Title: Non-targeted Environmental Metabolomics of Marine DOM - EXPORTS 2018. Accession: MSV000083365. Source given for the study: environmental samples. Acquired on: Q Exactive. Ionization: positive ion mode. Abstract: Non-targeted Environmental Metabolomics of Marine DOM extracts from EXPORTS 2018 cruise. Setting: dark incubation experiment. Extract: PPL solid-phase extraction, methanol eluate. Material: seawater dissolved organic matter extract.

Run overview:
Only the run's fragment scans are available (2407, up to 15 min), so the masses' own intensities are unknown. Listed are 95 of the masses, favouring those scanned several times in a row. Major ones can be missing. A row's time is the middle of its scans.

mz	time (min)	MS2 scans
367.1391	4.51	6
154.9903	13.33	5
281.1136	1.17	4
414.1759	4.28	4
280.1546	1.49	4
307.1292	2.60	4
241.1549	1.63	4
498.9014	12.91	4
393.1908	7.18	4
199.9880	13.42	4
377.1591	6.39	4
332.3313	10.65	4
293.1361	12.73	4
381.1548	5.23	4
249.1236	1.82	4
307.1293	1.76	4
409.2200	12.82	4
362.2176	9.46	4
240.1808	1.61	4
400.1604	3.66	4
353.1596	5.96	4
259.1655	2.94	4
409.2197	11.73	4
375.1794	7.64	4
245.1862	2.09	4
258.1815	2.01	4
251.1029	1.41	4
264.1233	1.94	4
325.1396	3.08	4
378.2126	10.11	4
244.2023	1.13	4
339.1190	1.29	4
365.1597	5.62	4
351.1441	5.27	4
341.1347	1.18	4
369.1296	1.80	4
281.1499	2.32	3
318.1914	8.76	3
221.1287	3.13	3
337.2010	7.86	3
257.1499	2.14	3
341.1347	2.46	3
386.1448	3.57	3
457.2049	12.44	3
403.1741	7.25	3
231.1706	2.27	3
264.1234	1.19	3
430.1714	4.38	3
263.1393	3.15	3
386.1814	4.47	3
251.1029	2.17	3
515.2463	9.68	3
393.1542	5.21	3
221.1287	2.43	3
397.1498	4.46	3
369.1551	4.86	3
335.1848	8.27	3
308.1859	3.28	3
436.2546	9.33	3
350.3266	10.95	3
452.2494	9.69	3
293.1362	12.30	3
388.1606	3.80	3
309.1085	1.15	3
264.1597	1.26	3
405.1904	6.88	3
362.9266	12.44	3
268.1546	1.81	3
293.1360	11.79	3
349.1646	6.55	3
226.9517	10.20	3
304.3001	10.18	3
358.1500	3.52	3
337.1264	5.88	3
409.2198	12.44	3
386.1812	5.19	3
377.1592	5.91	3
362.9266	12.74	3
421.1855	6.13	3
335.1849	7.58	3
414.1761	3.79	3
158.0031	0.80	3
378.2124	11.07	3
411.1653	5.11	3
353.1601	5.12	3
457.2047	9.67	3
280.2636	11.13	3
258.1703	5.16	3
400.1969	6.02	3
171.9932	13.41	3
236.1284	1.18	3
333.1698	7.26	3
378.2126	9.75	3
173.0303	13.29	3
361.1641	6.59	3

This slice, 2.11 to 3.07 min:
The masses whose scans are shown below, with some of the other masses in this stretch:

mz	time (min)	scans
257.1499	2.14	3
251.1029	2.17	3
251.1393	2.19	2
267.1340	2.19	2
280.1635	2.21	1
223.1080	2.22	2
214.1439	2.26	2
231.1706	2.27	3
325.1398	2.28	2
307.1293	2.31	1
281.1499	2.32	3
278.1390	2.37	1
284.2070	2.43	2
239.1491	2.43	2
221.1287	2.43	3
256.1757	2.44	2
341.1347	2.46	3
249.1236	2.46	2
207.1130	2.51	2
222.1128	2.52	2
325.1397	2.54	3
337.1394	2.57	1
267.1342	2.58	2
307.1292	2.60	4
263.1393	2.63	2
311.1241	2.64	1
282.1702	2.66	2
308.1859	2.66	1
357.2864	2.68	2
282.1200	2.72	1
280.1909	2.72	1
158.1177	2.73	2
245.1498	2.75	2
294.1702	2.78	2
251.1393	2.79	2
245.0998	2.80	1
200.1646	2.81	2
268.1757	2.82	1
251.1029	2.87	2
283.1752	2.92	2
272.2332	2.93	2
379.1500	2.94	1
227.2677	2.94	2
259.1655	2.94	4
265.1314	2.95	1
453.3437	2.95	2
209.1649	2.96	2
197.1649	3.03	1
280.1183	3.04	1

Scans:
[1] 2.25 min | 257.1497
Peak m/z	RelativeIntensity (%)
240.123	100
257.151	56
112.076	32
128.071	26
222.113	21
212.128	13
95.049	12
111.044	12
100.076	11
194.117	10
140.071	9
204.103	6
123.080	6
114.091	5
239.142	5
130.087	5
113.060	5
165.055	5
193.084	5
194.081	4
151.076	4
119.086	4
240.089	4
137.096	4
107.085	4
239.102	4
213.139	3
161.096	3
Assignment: Assigned ions: 240.123 C12H18NO4+, 222.113 C12H16NO3+, 128.071 C6H10NO2+, 112.076 C6H10NO+. Ion formula C12H21N2O4+; adduct and structure open.

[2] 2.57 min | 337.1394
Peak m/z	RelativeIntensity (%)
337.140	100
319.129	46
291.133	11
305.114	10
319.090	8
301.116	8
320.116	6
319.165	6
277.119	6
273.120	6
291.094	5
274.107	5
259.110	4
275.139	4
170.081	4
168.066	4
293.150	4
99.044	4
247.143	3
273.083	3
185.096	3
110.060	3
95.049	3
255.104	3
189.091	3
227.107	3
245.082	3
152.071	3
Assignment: Fragments: 319.129 C16H19N2O5+, 305.114 C15H17N2O5+. Likely formula C16H20N2O6 ([M+H]+, ion C16H21N2O6+).

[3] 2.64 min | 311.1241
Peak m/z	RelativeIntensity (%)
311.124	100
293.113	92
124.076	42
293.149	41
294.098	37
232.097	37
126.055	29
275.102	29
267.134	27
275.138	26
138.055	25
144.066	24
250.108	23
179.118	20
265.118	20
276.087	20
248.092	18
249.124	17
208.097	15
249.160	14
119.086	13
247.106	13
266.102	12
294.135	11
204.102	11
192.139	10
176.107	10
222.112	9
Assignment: Assigned product ions: 294.098 C14H16NO6+, 293.113 C14H17N2O5+, 232.097 C13H14NO3+, 124.076 C7H10NO+. Likely formula C14H18N2O6 ([M+H]+, ion C14H19N2O6+).

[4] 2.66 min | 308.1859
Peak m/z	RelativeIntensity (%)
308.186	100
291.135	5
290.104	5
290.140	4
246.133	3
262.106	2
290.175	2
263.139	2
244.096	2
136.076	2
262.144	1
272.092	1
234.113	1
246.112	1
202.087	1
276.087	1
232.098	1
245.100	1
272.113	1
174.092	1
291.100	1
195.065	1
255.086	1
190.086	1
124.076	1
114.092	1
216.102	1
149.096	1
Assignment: Assigned product ions: 290.175 C17H24NO3+, 136.076 C8H10NO+. Best ion formula, uncertain: C17H26NO4+.

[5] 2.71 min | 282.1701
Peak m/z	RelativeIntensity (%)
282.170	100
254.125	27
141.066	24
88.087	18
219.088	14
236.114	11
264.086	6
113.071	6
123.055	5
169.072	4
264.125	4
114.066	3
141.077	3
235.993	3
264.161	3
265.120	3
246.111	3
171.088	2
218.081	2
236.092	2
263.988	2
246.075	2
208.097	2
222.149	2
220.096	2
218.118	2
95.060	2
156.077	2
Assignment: Best ion formula, uncertain: C15H24NO4+. A better scan would help confirm this.

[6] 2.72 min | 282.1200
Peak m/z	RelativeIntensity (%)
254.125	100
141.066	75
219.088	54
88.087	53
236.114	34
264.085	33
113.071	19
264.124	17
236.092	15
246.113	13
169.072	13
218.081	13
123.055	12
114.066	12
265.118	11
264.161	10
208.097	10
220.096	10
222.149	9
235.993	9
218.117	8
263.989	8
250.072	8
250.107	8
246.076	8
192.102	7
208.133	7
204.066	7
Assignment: Assigned product ions: 254.125 C10H16N5O3+, 236.114 C10H14N5O2+, 219.088 C10H11N4O2+, 141.066 C6H9N2O2+, 113.071 C5H9N2O+, 88.087 C3H10N3+. Likely formula C11H15N5O4 ([M+H]+, ion C11H16N5O4+).

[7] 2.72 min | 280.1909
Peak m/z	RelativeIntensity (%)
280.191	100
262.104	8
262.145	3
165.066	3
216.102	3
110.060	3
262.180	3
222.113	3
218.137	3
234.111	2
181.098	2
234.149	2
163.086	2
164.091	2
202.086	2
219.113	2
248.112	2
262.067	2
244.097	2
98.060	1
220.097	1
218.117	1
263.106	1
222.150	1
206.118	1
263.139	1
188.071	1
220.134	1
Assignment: Best ion formula, uncertain: C16H26NO3+. A better scan would help confirm this.

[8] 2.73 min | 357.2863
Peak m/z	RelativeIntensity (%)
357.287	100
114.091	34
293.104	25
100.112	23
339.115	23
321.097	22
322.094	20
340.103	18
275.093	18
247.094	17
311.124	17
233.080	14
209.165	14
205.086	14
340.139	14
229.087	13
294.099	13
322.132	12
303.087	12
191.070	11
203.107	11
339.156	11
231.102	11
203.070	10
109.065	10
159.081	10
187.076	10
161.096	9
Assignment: Ion formula C18H37N4O3+; adduct and structure open. A better scan would help confirm this. Some main peaks are unassigned, so the spectrum may be mixed.

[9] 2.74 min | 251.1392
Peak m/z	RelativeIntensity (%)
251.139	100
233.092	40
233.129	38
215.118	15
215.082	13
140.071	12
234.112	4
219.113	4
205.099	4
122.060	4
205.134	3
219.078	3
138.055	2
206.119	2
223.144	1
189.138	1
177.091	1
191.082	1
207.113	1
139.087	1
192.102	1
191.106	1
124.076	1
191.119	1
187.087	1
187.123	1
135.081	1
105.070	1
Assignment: Fragment formulas: 233.129 C13H17N2O2+, 215.118 C13H15N2O+, 140.071 C7H10NO2+. Likely formula C13H18N2O3 ([M+H]+, ion C13H19N2O3+).

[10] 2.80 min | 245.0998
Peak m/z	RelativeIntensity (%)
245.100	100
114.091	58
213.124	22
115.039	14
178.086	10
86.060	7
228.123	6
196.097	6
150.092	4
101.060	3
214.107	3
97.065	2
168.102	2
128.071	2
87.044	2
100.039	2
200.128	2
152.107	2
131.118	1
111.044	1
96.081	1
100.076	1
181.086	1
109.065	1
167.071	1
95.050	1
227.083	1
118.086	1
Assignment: Ion formula C9H18NaO6+; adduct and structure open. This ion alone may not settle the call.

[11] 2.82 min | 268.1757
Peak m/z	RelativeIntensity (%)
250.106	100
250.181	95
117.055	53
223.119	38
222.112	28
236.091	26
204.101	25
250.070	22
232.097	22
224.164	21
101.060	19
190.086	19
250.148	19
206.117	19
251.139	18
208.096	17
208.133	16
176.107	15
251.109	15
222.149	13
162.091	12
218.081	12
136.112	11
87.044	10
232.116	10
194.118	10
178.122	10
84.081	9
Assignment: Ion formula C11H26NO6+; adduct and structure open. A better scan would help confirm this.

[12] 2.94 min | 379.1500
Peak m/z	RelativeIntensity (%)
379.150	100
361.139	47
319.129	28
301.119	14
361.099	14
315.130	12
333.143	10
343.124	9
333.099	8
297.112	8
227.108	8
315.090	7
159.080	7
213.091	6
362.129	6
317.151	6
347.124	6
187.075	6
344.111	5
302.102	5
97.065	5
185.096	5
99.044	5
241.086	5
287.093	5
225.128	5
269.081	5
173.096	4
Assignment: Ion formula C18H23N2O7+; adduct and structure open. A better scan would help confirm this.

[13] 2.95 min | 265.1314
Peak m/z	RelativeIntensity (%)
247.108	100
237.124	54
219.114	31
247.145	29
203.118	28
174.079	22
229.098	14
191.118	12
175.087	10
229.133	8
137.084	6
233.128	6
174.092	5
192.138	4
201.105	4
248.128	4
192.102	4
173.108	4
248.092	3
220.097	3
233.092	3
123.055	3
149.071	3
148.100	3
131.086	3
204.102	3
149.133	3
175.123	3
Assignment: Ion formula C12H22KN2O2+; adduct and structure open. This ion alone may not settle the call.

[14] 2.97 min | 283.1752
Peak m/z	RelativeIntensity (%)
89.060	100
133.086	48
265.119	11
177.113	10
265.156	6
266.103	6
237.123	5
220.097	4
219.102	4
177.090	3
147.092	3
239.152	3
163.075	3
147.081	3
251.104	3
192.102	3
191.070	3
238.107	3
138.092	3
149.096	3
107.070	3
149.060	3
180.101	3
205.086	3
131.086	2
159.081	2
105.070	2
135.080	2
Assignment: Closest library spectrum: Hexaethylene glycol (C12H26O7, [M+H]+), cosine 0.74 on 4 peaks; too weak to name it. Tentative formulas, best first: C12H27O7+ 0.64. The first would be C12H26O7 as [M+H]+. Assuming C12H27O7+: fragment formulas: 177.113 C8H17O4+, 133.086 C6H13O3+, 89.060 C4H9O2+.

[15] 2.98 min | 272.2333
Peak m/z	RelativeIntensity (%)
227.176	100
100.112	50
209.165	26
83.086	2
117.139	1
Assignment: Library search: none. Tentative formulas, best first: C14H30N3O2+ 0.84. The first would be C14H29N3O2 as [M+H]+. Assuming C14H30N3O2+: fragment formulas: 227.176 C12H23N2O2+, 209.165 C12H21N2O+, 100.112 C6H14N+. Mass differences fit C2H7N to 227.176.

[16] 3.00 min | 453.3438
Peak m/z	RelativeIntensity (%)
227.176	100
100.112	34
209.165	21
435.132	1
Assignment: Fragments: 227.176 C12H23N2O2+, 100.112 C6H14N+. Ion formula C24H45N4O4+; adduct and structure open.

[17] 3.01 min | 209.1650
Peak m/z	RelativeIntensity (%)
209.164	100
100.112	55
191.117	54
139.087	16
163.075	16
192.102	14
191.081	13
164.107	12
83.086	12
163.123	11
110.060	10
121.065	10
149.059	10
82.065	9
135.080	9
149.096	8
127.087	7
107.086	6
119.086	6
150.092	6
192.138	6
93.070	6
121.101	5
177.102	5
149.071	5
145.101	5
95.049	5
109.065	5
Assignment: Assigned product ions: 164.107 C10H14NO+, 163.123 C10H15N2+, 139.087 C7H11N2O+, 110.060 C6H8NO+, 100.112 C6H14N+, 83.086 C6H11+. Ion formula C12H21N2O+; adduct and structure open.

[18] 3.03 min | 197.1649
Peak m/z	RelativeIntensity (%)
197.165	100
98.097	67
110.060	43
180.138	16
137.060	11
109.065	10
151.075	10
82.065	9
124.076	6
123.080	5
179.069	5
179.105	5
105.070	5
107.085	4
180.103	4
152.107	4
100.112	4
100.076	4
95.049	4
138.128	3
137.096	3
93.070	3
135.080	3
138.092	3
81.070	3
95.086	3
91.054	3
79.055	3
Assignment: Fragments: 180.138 C11H18NO+, 110.060 C6H8NO+, 109.065 C7H9O+, 98.097 C6H12N+. Ion formula C11H21N2O+; adduct and structure open.

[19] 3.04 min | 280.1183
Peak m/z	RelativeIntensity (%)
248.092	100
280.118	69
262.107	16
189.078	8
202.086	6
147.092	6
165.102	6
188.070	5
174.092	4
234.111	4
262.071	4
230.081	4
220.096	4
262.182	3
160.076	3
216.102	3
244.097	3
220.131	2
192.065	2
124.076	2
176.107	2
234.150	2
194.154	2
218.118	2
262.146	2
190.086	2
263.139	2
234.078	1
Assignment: Ion formula C14H18NO5+; adduct and structure open.

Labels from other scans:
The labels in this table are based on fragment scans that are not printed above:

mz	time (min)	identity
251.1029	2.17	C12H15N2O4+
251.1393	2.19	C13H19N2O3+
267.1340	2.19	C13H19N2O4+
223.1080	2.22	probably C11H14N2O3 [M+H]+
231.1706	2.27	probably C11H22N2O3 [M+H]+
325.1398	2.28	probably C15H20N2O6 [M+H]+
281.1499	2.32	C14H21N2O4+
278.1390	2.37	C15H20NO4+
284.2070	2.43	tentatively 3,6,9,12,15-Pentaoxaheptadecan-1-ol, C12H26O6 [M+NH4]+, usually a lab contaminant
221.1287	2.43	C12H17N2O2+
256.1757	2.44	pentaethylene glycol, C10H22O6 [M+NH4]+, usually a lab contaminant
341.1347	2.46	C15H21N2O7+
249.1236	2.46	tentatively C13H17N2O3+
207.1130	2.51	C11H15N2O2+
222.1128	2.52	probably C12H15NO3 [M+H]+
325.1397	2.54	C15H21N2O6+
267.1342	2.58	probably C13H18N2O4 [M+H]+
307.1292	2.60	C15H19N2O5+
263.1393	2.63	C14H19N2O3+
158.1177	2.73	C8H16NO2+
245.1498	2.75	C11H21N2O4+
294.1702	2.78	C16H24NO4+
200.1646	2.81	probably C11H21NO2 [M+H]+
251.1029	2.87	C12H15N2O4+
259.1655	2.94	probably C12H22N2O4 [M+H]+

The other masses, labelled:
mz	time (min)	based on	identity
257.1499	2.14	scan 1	C12H21N2O4+
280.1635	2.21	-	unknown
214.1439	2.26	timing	probably [M+H-NH3]+ of the molecule that gives 231.1706 (C11H22N2O3)
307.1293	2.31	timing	probably [M+H-H2O]+ of the molecule that gives 325.1398 (C15H20N2O6)
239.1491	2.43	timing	probably [M+H]+ of the molecule that gives 256.1757 (pentaethylene glycol), usually a lab contaminant
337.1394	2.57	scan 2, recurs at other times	probably C16H20N2O6 [M+H]+ (perhaps background, or a peak's tail)
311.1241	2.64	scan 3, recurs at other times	probably C14H18N2O6 [M+H]+ (perhaps background, or a peak's tail)
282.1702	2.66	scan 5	tentatively C15H24NO4+
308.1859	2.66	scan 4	tentatively C17H26NO4+
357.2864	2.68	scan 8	probably C18H37N4O3+ (the spectrum may be mixed)
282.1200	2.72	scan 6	probably C11H15N5O4 [M+H]+
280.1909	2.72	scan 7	tentatively C16H26NO3+
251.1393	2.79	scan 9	probably C13H18N2O3 [M+H]+
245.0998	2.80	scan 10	probably C9H18NaO6+
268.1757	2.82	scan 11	probably C11H26NO6+
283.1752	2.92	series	probably an ethoxylated polymer, one of a series with steps of C2H4O
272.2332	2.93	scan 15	unknown
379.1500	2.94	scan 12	probably C18H23N2O7+
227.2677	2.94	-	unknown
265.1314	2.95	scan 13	probably C12H22KN2O2+
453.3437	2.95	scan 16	C24H45N4O4+
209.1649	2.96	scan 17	C12H21N2O+
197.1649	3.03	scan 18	C11H21N2O+
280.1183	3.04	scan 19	C14H18NO5+

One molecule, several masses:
- At 2.27 min, 2 masses probably come from one molecule, C11H22N2O3: 231.1706 [M+H]+ and 214.1439 [M+H-NH3]+.
- At 2.28 min, 2 masses probably come from one molecule, C15H20N2O6: 325.1398 [M+H]+ and 307.1293 [M+H-H2O]+.
- At 2.44 min, 2 masses probably come from one molecule, pentaethylene glycol (C10H22O6), usually a lab contaminant: 256.1757 [M+NH4]+ and 239.1491 [M+H]+.